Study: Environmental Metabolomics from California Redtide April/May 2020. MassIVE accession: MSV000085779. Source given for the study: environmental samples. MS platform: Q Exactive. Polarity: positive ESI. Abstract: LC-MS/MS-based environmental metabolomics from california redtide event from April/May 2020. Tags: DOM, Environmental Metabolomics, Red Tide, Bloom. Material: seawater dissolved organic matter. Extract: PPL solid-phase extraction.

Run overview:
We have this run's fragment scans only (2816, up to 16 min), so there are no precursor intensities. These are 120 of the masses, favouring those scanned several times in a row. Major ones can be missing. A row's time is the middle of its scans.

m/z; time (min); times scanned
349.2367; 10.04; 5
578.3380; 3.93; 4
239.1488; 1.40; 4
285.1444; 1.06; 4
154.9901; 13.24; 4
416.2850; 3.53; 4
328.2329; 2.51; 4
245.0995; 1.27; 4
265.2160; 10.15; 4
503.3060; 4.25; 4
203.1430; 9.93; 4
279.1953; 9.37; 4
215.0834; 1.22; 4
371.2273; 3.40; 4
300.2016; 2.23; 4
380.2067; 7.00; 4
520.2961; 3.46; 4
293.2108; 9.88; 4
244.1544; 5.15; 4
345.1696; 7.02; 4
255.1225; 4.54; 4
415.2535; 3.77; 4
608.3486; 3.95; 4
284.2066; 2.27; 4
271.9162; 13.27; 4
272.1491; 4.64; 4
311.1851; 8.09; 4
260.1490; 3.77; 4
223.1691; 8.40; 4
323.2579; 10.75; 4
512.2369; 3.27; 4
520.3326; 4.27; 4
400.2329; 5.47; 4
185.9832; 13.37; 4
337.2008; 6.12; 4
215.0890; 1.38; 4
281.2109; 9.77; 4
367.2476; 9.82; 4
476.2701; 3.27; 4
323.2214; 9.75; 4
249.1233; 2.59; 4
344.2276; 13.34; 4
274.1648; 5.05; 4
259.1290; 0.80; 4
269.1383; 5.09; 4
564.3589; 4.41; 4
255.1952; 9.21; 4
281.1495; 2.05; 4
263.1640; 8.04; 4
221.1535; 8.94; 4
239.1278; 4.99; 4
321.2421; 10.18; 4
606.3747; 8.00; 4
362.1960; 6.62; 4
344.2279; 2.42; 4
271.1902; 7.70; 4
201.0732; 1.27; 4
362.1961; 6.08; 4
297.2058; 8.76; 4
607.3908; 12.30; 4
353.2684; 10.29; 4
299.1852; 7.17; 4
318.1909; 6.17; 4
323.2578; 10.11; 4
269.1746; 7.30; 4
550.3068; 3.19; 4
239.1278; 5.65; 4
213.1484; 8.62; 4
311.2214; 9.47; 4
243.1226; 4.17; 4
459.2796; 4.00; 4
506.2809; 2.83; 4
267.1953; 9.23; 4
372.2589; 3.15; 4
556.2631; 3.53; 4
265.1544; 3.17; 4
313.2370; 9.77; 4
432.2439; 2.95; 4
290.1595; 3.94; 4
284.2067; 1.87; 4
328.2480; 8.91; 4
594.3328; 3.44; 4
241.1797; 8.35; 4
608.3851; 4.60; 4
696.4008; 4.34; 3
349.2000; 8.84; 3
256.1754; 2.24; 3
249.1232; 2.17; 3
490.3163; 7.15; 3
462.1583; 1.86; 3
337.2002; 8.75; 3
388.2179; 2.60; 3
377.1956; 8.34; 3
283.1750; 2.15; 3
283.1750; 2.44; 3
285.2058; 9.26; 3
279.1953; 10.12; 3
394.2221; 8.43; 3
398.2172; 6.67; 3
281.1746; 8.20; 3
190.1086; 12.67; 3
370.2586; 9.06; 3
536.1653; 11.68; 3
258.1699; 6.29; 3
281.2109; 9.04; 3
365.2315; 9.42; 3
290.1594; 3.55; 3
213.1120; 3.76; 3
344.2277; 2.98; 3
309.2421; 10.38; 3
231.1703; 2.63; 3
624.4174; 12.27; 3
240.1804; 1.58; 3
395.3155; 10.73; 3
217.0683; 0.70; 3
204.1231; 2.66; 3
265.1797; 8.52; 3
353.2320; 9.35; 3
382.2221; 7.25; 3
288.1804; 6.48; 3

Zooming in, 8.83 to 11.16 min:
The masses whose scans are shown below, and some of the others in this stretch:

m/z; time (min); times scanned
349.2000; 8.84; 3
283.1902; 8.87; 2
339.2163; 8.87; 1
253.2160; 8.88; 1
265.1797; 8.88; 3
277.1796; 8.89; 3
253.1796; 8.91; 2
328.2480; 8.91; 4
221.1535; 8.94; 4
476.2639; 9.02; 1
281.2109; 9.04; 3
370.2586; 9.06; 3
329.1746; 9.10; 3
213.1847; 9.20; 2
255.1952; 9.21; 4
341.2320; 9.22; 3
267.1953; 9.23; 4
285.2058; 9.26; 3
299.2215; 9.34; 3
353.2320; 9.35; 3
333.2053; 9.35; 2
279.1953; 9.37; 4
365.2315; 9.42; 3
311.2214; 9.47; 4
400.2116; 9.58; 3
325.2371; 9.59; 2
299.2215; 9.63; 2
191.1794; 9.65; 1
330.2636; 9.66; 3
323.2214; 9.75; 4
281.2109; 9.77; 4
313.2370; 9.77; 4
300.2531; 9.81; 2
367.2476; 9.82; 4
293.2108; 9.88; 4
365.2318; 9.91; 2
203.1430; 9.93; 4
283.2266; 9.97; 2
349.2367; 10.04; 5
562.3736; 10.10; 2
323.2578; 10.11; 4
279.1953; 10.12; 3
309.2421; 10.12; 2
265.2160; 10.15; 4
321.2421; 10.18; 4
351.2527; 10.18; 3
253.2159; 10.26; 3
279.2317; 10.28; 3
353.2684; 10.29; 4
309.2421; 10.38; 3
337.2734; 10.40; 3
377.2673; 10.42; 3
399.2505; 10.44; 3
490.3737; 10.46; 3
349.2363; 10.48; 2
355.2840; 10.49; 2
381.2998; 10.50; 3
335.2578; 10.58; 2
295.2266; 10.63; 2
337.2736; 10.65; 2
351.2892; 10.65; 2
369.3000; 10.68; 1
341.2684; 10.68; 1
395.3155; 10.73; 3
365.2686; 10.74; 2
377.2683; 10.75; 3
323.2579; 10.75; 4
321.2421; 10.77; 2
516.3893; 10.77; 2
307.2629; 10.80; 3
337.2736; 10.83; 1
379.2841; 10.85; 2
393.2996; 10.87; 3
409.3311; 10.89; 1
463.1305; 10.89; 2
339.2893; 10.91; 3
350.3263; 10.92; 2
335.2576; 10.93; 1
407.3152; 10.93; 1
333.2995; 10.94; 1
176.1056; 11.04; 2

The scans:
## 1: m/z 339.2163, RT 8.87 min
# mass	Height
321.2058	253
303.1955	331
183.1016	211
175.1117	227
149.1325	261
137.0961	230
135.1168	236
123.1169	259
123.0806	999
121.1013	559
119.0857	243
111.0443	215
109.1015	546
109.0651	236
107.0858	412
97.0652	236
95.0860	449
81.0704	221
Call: Composition C19H31O5+; not identified further.
Assigned peaks: 81.0704 = C6H9+; 95.0860 = C7H11+; 97.0652 = C6H9O+; 107.0858 = C8H11+; 109.0651 = C7H9O+; 109.1015 = C8H13+; 111.0443 = C6H7O2+; 119.0857 = C9H11+; 123.1169 = C9H15+; 149.1325 = C11H17+; 175.1117 = C12H15O+; 183.1016 = C10H15O3+; 303.1955 = C19H27O3+; 321.2058 = C19H29O4+

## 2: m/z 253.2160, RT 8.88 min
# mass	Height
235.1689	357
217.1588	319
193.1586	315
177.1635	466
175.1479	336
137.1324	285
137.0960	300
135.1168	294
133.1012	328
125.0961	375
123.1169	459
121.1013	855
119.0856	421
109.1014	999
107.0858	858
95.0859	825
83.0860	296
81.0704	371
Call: Composition C16H29O2+; not identified further.
Assigned peaks: 81.0704 = C6H9+; 83.0860 = C6H11+; 95.0859 = C7H11+; 107.0858 = C8H11+; 109.1014 = C8H13+; 119.0856 = C9H11+; 123.1169 = C9H15+; 125.0961 = C8H13O+; 137.1324 = C10H17+; 175.1479 = C13H19+; 177.1635 = C13H21+; 193.1586 = C13H21O+

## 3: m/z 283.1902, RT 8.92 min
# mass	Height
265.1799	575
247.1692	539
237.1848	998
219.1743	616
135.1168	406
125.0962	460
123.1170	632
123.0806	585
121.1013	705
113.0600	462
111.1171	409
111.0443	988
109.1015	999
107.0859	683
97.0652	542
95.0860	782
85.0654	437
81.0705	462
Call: Composition C16H27O4+; not identified further.
Assigned peaks: 81.0705 = C6H9+; 85.0654 = C5H9O+; 95.0860 = C7H11+; 97.0652 = C6H9O+; 107.0859 = C8H11+; 109.1015 = C8H13+; 111.0443 = C6H7O2+; 111.1171 = C8H15+; 113.0600 = C6H9O2+; 123.1170 = C9H15+; 125.0962 = C8H13O+; 219.1743 = C15H23O+; 237.1848 = C15H25O2+; 247.1692 = C16H23O2+; 265.1799 = C16H25O3+

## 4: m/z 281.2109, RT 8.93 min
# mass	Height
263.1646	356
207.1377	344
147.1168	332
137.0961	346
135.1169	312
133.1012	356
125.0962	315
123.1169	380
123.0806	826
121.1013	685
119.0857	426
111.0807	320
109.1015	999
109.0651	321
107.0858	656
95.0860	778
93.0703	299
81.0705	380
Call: Composition C17H29O3+; not identified further.
Assigned peaks: 81.0705 = C6H9+; 93.0703 = C7H9+; 95.0860 = C7H11+; 107.0858 = C8H11+; 109.0651 = C7H9O+; 109.1015 = C8H13+; 111.0807 = C7H11O+; 119.0857 = C9H11+; 123.1169 = C9H15+; 125.0962 = C8H13O+; 147.1168 = C11H15+; 207.1377 = C13H19O2+

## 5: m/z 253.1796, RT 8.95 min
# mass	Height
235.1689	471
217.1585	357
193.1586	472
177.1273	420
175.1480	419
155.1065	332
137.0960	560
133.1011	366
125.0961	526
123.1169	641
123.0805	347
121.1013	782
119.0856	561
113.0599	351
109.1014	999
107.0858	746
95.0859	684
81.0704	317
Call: Composition C15H25O3+; not identified further.
Assigned peaks: 81.0704 = C6H9+; 95.0859 = C7H11+; 107.0858 = C8H11+; 109.1014 = C8H13+; 113.0599 = C6H9O2+; 119.0856 = C9H11+; 123.1169 = C9H15+; 125.0961 = C8H13O+; 155.1065 = C9H15O2+; 175.1480 = C13H19+; 177.1273 = C12H17O+; 193.1586 = C13H21O+; 217.1585 = C15H21O+; 235.1689 = C15H23O2+

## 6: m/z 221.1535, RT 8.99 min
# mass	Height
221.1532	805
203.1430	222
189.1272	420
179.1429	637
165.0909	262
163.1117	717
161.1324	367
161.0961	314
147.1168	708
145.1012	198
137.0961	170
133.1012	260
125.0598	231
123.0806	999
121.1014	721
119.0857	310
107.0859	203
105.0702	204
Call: Composition C14H21O2+; not identified further.
Assigned peaks: 105.0702 = C8H9+; 107.0859 = C8H11+; 119.0857 = C9H11+; 125.0598 = C7H9O2+; 145.1012 = C11H13+; 147.1168 = C11H15+; 161.0961 = C11H13O+; 161.1324 = C12H17+; 163.1117 = C11H15O+; 165.0909 = C10H13O2+; 179.1429 = C12H19O+; 189.1272 = C13H17O+; 203.1430 = C14H19O+; 221.1532 = C14H21O2+ precursor

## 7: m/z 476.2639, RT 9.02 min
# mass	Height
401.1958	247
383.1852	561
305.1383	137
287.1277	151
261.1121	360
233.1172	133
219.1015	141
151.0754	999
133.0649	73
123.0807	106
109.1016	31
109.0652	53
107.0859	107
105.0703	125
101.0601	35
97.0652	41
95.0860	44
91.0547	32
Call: Likely formula C26H34O7 ([M+NH4]+, ion C26H38NO7+).
Assigned peaks: 95.0860 = C7H11+; 97.0652 = C6H9O+; 105.0703 = C8H9+; 107.0859 = C8H11+; 109.0652 = C7H9O+; 133.0649 = C9H9O+; 151.0754 = C9H11O2+; 219.1015 = C13H15O3+; 233.1172 = C14H17O3+; 261.1121 = C15H17O4+; 287.1277 = C17H19O4+; 305.1383 = C17H21O5+; 383.1852 = C23H27O5+; 401.1958 = C23H29O6+

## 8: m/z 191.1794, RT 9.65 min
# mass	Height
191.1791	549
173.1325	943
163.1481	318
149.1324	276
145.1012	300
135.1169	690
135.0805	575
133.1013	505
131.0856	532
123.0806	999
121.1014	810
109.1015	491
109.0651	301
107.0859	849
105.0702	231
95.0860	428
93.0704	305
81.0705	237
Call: Composition C14H23+; not identified further. A better scan would help confirm this.
Assigned peaks: 81.0705 = C6H9+; 93.0704 = C7H9+; 95.0860 = C7H11+; 105.0702 = C8H9+; 107.0859 = C8H11+; 109.1015 = C8H13+; 149.1324 = C11H17+; 163.1481 = C12H19+; 191.1791 = C14H23+ precursor

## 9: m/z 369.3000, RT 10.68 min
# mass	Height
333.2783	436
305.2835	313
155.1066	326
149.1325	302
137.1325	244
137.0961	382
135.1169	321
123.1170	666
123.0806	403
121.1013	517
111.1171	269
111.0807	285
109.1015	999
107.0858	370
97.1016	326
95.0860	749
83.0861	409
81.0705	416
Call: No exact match. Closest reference: FA 18:2 ([M+H]+ 281.2475), shifted by +88.0524 (+C4H8O2). Formula C22H40O4, [M+H]+. The formula is firmer than the structure.
Assigned peaks: 81.0705 = C6H9+; 83.0861 = C6H11+; 95.0860 = C7H11+; 97.1016 = C7H13+; 107.0858 = C8H11+; 109.1015 = C8H13+; 111.0807 = C7H11O+; 111.1171 = C8H15+; 123.1170 = C9H15+; 137.1325 = C10H17+; 149.1325 = C11H17+; 155.1066 = C9H15O2+

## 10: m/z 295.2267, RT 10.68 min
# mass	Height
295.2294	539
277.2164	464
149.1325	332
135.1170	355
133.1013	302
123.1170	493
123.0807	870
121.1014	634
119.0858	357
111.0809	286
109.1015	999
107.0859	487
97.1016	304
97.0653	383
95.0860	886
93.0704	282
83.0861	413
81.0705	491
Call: [M+H]+ of C18H30O3. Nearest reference: FA 18:3;O; the fit is partial.
Assigned peaks: 81.0705 = C6H9+; 83.0861 = C6H11+; 93.0704 = C7H9+; 95.0860 = C7H11+; 97.0653 = C6H9O+; 97.1016 = C7H13+; 107.0859 = C8H11+; 109.1015 = C8H13+; 111.0809 = C7H11O+; 119.0858 = C9H11+; 123.1170 = C9H15+; 149.1325 = C11H17+; 277.2164 = C18H29O2+; 295.2294 = C18H31O3+ precursor

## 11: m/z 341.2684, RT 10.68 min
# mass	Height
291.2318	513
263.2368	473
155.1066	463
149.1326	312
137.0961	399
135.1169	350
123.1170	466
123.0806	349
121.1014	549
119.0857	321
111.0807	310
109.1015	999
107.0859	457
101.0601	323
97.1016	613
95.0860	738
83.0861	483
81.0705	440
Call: Likely formula C20H36O4 ([M+H]+, ion C20H37O4+).
Assigned peaks: 81.0705 = C6H9+; 83.0861 = C6H11+; 95.0860 = C7H11+; 97.1016 = C7H13+; 101.0601 = C5H9O2+; 107.0859 = C8H11+; 109.1015 = C8H13+; 111.0807 = C7H11O+; 119.0857 = C9H11+; 123.1170 = C9H15+; 149.1326 = C11H17+; 155.1066 = C9H15O2+; 263.2368 = C18H31O+; 291.2318 = C19H31O2+

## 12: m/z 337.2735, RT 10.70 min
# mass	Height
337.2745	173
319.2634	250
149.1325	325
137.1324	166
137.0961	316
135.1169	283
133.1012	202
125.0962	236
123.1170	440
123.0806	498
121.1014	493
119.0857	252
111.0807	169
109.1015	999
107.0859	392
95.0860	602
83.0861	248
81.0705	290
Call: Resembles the [M+H-H2O]+ spectrum of MG 16:1 (m/z 311.2581); the precursor differs by +C2H2. Ion formula C21H37O3+. Likely change: C2H2 more (two carbons and a double bond). Treat the relationship as a lead only.
Assigned peaks: 81.0705 = C6H9+; 83.0861 = C6H11+; 95.0860 = C7H11+; 107.0859 = C8H11+; 109.1015 = C8H13+; 111.0807 = C7H11O+; 119.0857 = C9H11+; 123.1170 = C9H15+; 125.0962 = C8H13O+; 137.1324 = C10H17+; 149.1325 = C11H17+; 337.2745 = C21H37O3+ precursor

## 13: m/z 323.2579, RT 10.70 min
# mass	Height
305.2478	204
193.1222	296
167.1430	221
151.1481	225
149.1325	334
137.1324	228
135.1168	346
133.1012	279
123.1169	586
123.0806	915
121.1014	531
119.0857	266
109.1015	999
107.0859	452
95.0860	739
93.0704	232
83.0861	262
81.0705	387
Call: Appears at about the same time as scan 11, and the two masses fit one molecule, C20H36O4, as [M+H]+ there and [M+H-H2O]+ here. So this ion is probably C20H35O3+.
Assigned peaks: 81.0705 = C6H9+; 83.0861 = C6H11+; 93.0704 = C7H9+; 95.0860 = C7H11+; 107.0859 = C8H11+; 109.1015 = C8H13+; 119.0857 = C9H11+; 123.1169 = C9H15+; 137.1324 = C10H17+; 149.1325 = C11H17+; 151.1481 = C11H19+; 167.1430 = C11H19O+; 193.1222 = C12H17O2+; 305.2478 = C20H33O2+

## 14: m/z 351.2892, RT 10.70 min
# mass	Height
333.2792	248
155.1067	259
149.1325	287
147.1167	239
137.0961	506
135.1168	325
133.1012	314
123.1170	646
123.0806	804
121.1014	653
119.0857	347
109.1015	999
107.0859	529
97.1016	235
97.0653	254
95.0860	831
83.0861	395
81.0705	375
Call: Appears at about the same time as scan 9, and the two masses fit one molecule, C22H40O4, as [M+H]+ there and [M+H-H2O]+ here. So this ion is probably C22H39O3+.
Assigned peaks: 81.0705 = C6H9+; 83.0861 = C6H11+; 95.0860 = C7H11+; 97.0653 = C6H9O+; 97.1016 = C7H13+; 107.0859 = C8H11+; 109.1015 = C8H13+; 119.0857 = C9H11+; 123.1170 = C9H15+; 147.1167 = C11H15+; 149.1325 = C11H17+; 333.2792 = C22H37O2+

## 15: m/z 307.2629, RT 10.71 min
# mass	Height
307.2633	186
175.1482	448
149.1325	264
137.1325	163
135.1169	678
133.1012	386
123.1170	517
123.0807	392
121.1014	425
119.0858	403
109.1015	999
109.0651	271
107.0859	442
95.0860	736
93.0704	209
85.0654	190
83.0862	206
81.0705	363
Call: Composition C20H35O2+; not identified further.
Assigned peaks: 81.0705 = C6H9+; 83.0862 = C6H11+; 85.0654 = C5H9O+; 93.0704 = C7H9+; 95.0860 = C7H11+; 107.0859 = C8H11+; 109.0651 = C7H9O+; 109.1015 = C8H13+; 119.0858 = C9H11+; 123.1170 = C9H15+; 137.1325 = C10H17+; 149.1325 = C11H17+; 175.1482 = C13H19+; 307.2633 = C20H35O2+ precursor

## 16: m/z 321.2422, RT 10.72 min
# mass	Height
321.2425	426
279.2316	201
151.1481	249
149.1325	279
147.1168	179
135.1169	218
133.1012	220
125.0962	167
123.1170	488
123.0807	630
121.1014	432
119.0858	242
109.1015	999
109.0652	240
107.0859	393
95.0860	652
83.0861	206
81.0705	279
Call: Composition C20H33O3+; not identified further.
Assigned peaks: 81.0705 = C6H9+; 83.0861 = C6H11+; 95.0860 = C7H11+; 107.0859 = C8H11+; 109.0652 = C7H9O+; 109.1015 = C8H13+; 119.0858 = C9H11+; 123.1170 = C9H15+; 125.0962 = C8H13O+; 147.1168 = C11H15+; 149.1325 = C11H17+; 151.1481 = C11H19+; 279.2316 = C18H31O2+; 321.2425 = C20H33O3+ precursor

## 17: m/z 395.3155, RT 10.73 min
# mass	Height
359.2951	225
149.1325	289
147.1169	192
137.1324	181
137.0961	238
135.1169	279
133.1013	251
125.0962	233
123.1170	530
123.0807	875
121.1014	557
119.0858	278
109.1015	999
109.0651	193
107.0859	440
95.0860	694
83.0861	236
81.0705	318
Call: Composition C24H43O4+; not identified further.
Assigned peaks: 81.0705 = C6H9+; 83.0861 = C6H11+; 95.0860 = C7H11+; 107.0859 = C8H11+; 109.0651 = C7H9O+; 109.1015 = C8H13+; 119.0858 = C9H11+; 123.1170 = C9H15+; 125.0962 = C8H13O+; 137.1324 = C10H17+; 147.1169 = C11H15+; 149.1325 = C11H17+; 359.2951 = C24H39O2+

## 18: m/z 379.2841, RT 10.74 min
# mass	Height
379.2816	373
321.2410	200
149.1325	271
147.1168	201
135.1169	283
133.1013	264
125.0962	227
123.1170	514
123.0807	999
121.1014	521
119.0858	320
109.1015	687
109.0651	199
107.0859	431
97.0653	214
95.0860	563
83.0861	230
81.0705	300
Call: Composition C23H39O4+; not identified further.
Assigned peaks: 81.0705 = C6H9+; 83.0861 = C6H11+; 95.0860 = C7H11+; 97.0653 = C6H9O+; 107.0859 = C8H11+; 109.0651 = C7H9O+; 109.1015 = C8H13+; 119.0858 = C9H11+; 123.1170 = C9H15+; 125.0962 = C8H13O+; 147.1168 = C11H15+; 149.1325 = C11H17+; 379.2816 = C23H39O4+ precursor

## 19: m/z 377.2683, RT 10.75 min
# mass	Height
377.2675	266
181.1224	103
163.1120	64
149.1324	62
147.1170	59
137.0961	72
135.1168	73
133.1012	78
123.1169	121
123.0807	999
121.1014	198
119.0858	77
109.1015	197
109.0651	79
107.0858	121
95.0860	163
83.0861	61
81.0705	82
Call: Best ion formula, uncertain: C23H37O4+.
Assigned peaks: 81.0705 = C6H9+; 83.0861 = C6H11+; 95.0860 = C7H11+; 107.0858 = C8H11+; 109.0651 = C7H9O+; 109.1015 = C8H13+; 119.0858 = C9H11+; 123.1169 = C9H15+; 147.1170 = C11H15+; 149.1324 = C11H17+; 163.1120 = C11H15O+; 181.1224 = C11H17O2+; 377.2675 = C23H37O4+ precursor

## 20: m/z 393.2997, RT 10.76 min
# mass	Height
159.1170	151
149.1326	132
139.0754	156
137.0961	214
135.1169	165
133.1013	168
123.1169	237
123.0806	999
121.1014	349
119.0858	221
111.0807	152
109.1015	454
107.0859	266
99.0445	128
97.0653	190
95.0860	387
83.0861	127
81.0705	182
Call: Composition C24H41O4+; not identified further.
Assigned peaks: 81.0705 = C6H9+; 83.0861 = C6H11+; 95.0860 = C7H11+; 97.0653 = C6H9O+; 99.0445 = C5H7O2+; 107.0859 = C8H11+; 109.1015 = C8H13+; 111.0807 = C7H11O+; 119.0858 = C9H11+; 123.1169 = C9H15+; 139.0754 = C8H11O2+; 149.1326 = C11H17+; 159.1170 = C12H15+

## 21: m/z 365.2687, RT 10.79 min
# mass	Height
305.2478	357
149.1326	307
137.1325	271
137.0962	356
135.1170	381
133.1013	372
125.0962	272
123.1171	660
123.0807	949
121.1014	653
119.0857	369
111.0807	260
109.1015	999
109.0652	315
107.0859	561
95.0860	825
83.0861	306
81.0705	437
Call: Composition C22H37O4+; not identified further.
Assigned peaks: 81.0705 = C6H9+; 83.0861 = C6H11+; 95.0860 = C7H11+; 107.0859 = C8H11+; 109.0652 = C7H9O+; 109.1015 = C8H13+; 111.0807 = C7H11O+; 119.0857 = C9H11+; 123.1171 = C9H15+; 125.0962 = C8H13O+; 137.1325 = C10H17+; 149.1326 = C11H17+; 305.2478 = C20H33O2+

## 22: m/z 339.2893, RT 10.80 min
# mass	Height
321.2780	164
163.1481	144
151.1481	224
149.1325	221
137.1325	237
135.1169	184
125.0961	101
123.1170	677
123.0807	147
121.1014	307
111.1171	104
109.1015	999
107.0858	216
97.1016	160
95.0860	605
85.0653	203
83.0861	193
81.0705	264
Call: Composition C21H39O3+; not identified further.
Assigned peaks: 81.0705 = C6H9+; 83.0861 = C6H11+; 85.0653 = C5H9O+; 95.0860 = C7H11+; 97.1016 = C7H13+; 107.0858 = C8H11+; 109.1015 = C8H13+; 111.1171 = C8H15+; 123.1170 = C9H15+; 125.0961 = C8H13O+; 137.1325 = C10H17+; 149.1325 = C11H17+; 151.1481 = C11H19+; 163.1481 = C12H19+

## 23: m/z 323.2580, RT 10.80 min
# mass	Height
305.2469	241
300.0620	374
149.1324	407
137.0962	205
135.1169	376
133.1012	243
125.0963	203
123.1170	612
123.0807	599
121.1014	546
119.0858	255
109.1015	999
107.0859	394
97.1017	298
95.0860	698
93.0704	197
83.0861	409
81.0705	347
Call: Elutes with scan 11, and the two masses fit one molecule, C20H36O4, as [M+H]+ there and [M+H-H2O]+ here. That would make the ion C20H35O3+.
Assigned peaks: 81.0705 = C6H9+; 83.0861 = C6H11+; 93.0704 = C7H9+; 95.0860 = C7H11+; 97.1017 = C7H13+; 107.0859 = C8H11+; 109.1015 = C8H13+; 119.0858 = C9H11+; 123.1170 = C9H15+; 125.0963 = C8H13O+; 149.1324 = C11H17+

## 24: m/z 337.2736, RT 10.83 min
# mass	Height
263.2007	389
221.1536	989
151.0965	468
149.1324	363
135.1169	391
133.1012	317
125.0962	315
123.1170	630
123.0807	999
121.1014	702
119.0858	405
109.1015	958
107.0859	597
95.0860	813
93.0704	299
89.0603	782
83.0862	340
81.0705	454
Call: Composition C21H37O3+; not identified further.
Assigned peaks: 81.0705 = C6H9+; 83.0862 = C6H11+; 93.0704 = C7H9+; 95.0860 = C7H11+; 107.0859 = C8H11+; 109.1015 = C8H13+; 119.0858 = C9H11+; 123.1170 = C9H15+; 125.0962 = C8H13O+; 149.1324 = C11H17+; 221.1536 = C14H21O2+; 263.2007 = C17H27O2+

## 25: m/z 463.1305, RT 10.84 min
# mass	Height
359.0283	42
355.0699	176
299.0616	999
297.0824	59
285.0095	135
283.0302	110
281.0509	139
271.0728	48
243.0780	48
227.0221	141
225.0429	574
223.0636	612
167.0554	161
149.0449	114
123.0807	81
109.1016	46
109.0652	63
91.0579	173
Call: Level 2: C23H25F3N2O5S | [M+H-2H2O]+ | CC1CN(c2ccc(OC(F)(F)F)cc2)CC(C)N1S(=O)(=O)c1cccc2c1CC(C(=O)O)C2.
Assigned peaks: 91.0579 = C4H11S+; 281.0509 = C16H11NO2S+•; 283.0302 = C15H9NO3S+•; 297.0824 = C20H10FN2+; 299.0616 = C16H13NO3S+•; 355.0699 = C19H10F3N2O2+

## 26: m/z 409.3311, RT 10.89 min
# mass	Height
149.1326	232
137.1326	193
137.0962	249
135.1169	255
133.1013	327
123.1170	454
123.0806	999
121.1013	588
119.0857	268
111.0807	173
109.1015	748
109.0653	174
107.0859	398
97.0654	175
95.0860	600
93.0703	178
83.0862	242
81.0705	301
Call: Composition C25H45O4+; not identified further.
Assigned peaks: 81.0705 = C6H9+; 83.0862 = C6H11+; 93.0703 = C7H9+; 95.0860 = C7H11+; 97.0654 = C6H9O+; 107.0859 = C8H11+; 109.0653 = C7H9O+; 109.1015 = C8H13+; 111.0807 = C7H11O+; 119.0857 = C9H11+; 123.1170 = C9H15+; 137.1326 = C10H17+; 149.1326 = C11H17+

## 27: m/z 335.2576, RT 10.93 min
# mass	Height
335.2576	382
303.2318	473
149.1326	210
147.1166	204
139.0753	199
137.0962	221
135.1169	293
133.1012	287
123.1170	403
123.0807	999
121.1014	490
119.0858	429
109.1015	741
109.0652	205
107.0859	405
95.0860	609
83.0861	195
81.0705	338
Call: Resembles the [M+H]+ spectrum of FA 18:3 methyl ester (m/z 293.2475); the precursor differs by +C2H2O. So [M+H]+ of C21H34O3. Most simply an acetyl group added, position undetermined. The link is tentative.
Assigned peaks: 81.0705 = C6H9+; 83.0861 = C6H11+; 95.0860 = C7H11+; 107.0859 = C8H11+; 109.0652 = C7H9O+; 109.1015 = C8H13+; 119.0858 = C9H11+; 123.1170 = C9H15+; 139.0753 = C8H11O2+; 147.1166 = C11H15+; 149.1326 = C11H17+; 303.2318 = C20H31O2+; 335.2576 = C21H35O3+ precursor

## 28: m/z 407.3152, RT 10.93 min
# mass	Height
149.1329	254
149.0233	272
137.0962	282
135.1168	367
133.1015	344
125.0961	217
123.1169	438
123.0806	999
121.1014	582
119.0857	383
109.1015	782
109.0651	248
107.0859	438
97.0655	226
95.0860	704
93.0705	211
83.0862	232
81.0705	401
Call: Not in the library, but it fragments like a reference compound (COC(=O)CCC(C)C1CCC2C3CCC4C=CCCC4(C)C3CC(O)C12C) offset by +18.0106 = +H2O. That gives C25H43O4+. The formula is firmer than the structure.
Assigned peaks: 81.0705 = C6H9+; 93.0705 = C7H9+; 95.0860 = C7H11+; 97.0655 = C6H9O+; 107.0859 = C8H11+; 109.0651 = C7H9O+; 109.1015 = C8H13+; 119.0857 = C9H11+; 125.0961 = C8H13O+; 149.1329 = C11H17+

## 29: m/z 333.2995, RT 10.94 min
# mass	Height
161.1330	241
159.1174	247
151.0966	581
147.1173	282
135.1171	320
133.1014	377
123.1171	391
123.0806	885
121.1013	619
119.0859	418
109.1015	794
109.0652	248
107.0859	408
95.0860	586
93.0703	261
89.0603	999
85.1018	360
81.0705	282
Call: Likely formula C19H40O4 ([M+H]+, ion C19H41O4+).
Assigned peaks: 81.0705 = C6H9+; 85.1018 = C6H13+; 93.0703 = C7H9+; 95.0860 = C7H11+; 107.0859 = C8H11+; 109.0652 = C7H9O+; 109.1015 = C8H13+; 119.0859 = C9H11+; 123.1171 = C9H15+; 147.1173 = C11H15+; 151.0966 = C6H15O4+; 161.1330 = C12H17+
Candidates for C19H40O4 [M+H]+, with the chance of each: 2-[2-(2-tridecoxyethoxy)ethoxy]ethanol, CCCCCCCCCCCCCOCCOCCOCCO, p=0.41; something else, p=0.59

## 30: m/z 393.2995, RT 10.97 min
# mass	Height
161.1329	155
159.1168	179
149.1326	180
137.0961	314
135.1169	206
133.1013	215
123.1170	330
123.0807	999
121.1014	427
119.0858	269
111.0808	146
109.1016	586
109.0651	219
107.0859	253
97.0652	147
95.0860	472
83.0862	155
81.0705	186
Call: Composition C24H41O4+; not identified further.
Assigned peaks: 81.0705 = C6H9+; 83.0862 = C6H11+; 95.0860 = C7H11+; 97.0652 = C6H9O+; 107.0859 = C8H11+; 109.0651 = C7H9O+; 109.1016 = C8H13+; 111.0808 = C7H11O+; 119.0858 = C9H11+; 123.1170 = C9H15+; 149.1326 = C11H17+; 159.1168 = C12H15+; 161.1329 = C12H17+

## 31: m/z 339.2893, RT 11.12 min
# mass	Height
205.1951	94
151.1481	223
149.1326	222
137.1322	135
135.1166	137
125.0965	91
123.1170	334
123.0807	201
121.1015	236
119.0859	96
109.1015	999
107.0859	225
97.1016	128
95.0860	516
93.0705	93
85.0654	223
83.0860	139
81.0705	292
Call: Composition C21H39O3+; not identified further.
Assigned peaks: 81.0705 = C6H9+; 83.0860 = C6H11+; 85.0654 = C5H9O+; 93.0705 = C7H9+; 95.0860 = C7H11+; 97.1016 = C7H13+; 107.0859 = C8H11+; 109.1015 = C8H13+; 119.0859 = C9H11+; 123.1170 = C9H15+; 125.0965 = C8H13O+; 137.1322 = C10H17+; 149.1326 = C11H17+; 151.1481 = C11H19+; 205.1951 = C15H25+

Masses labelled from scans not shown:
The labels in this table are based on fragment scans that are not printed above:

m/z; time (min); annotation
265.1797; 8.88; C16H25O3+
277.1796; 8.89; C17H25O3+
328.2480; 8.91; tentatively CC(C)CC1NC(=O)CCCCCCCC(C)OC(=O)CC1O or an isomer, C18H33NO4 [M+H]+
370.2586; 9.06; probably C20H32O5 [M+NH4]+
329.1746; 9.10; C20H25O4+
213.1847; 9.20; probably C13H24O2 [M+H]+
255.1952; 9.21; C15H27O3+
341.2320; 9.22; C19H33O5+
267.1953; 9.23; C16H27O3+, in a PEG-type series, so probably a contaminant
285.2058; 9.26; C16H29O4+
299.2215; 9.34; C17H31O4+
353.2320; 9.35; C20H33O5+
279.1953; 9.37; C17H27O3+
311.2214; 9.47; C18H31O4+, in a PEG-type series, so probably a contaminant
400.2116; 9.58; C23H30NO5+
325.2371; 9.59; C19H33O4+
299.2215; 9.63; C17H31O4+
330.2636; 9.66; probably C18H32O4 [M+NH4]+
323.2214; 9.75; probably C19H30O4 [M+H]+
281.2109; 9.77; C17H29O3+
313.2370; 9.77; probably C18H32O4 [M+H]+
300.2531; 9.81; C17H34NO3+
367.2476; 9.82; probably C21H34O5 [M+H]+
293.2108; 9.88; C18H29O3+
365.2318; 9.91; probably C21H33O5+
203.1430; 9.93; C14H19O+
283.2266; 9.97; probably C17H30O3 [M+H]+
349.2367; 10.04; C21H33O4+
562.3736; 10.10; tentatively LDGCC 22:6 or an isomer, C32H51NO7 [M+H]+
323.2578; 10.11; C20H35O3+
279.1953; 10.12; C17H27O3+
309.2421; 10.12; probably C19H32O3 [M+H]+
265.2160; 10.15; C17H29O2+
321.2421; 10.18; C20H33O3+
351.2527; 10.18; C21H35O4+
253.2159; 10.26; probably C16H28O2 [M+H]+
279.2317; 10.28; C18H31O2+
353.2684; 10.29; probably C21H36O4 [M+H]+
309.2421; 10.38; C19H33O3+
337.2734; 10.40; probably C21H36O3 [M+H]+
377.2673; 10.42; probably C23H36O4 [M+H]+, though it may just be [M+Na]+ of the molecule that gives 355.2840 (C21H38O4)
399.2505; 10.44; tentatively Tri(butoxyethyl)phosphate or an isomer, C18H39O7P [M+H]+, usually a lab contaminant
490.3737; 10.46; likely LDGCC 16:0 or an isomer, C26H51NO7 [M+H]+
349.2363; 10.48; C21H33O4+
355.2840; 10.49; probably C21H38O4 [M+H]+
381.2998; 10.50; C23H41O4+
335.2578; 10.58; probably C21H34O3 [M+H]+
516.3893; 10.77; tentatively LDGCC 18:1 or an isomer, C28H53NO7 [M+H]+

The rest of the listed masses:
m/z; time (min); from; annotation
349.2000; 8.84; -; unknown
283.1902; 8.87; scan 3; C16H27O4+
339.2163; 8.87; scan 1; C19H31O5+
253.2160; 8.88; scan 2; C16H29O2+
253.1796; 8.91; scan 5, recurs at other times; C15H25O3+ (perhaps background, or a peak's tail)
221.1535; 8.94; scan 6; C14H21O2+
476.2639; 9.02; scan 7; probably C26H34O7 [M+NH4]+
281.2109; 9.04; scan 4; C17H29O3+
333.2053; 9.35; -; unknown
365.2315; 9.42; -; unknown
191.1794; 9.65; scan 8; probably C14H23+
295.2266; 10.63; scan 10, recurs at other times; tentatively FA 18:3;O or an isomer, C18H30O3 [M+H]+ (perhaps background, or a peak's tail)
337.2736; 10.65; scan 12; C21H37O3+
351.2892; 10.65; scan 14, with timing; probably [M+H-H2O]+ of the molecule that gives 369.3000 (C22H40O4)
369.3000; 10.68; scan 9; probably C22H40O4 [M+H]+
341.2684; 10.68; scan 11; probably C20H36O4 [M+H]+
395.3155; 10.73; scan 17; C24H43O4+
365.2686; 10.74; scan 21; C22H37O4+
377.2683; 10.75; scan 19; tentatively C23H37O4+
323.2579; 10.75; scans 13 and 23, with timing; probably [M+H-H2O]+ of the molecule that gives 341.2684 (C20H36O4)
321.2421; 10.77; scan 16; C20H33O3+
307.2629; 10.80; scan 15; C20H35O2+
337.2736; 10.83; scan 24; C21H37O3+
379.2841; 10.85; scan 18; C23H39O4+
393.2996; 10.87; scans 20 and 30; C24H41O4+
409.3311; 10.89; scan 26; C25H45O4+
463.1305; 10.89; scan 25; putatively CC1CN(c2ccc(OC(F)(F)F)cc2)CC(C)N1S(=O)(=O)c1cccc2c1CC(C(=O)O)C2, C23H25F3N2O5S [M+H-2H2O]+
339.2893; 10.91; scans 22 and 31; C21H39O3+
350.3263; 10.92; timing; probably [M+NH4]+ of the molecule that gives 333.2995 (C19H40O4)
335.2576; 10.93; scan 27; probably C21H34O3 [M+H]+
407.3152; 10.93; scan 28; C25H43O4+
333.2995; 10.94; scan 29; probably C19H40O4 [M+H]+
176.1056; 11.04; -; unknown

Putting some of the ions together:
- At 10.68 min, 2 masses probably come from one molecule, C22H40O4: 369.3000 [M+H]+ and 351.2892 [M+H-H2O]+.
- At 10.68 min, 2 masses probably come from one molecule, C20H36O4: 341.2684 [M+H]+ and 323.2579 [M+H-H2O]+.
- At 10.94 min, 2 masses probably come from one molecule, C19H40O4: 333.2995 [M+H]+ and 350.3263 [M+NH4]+.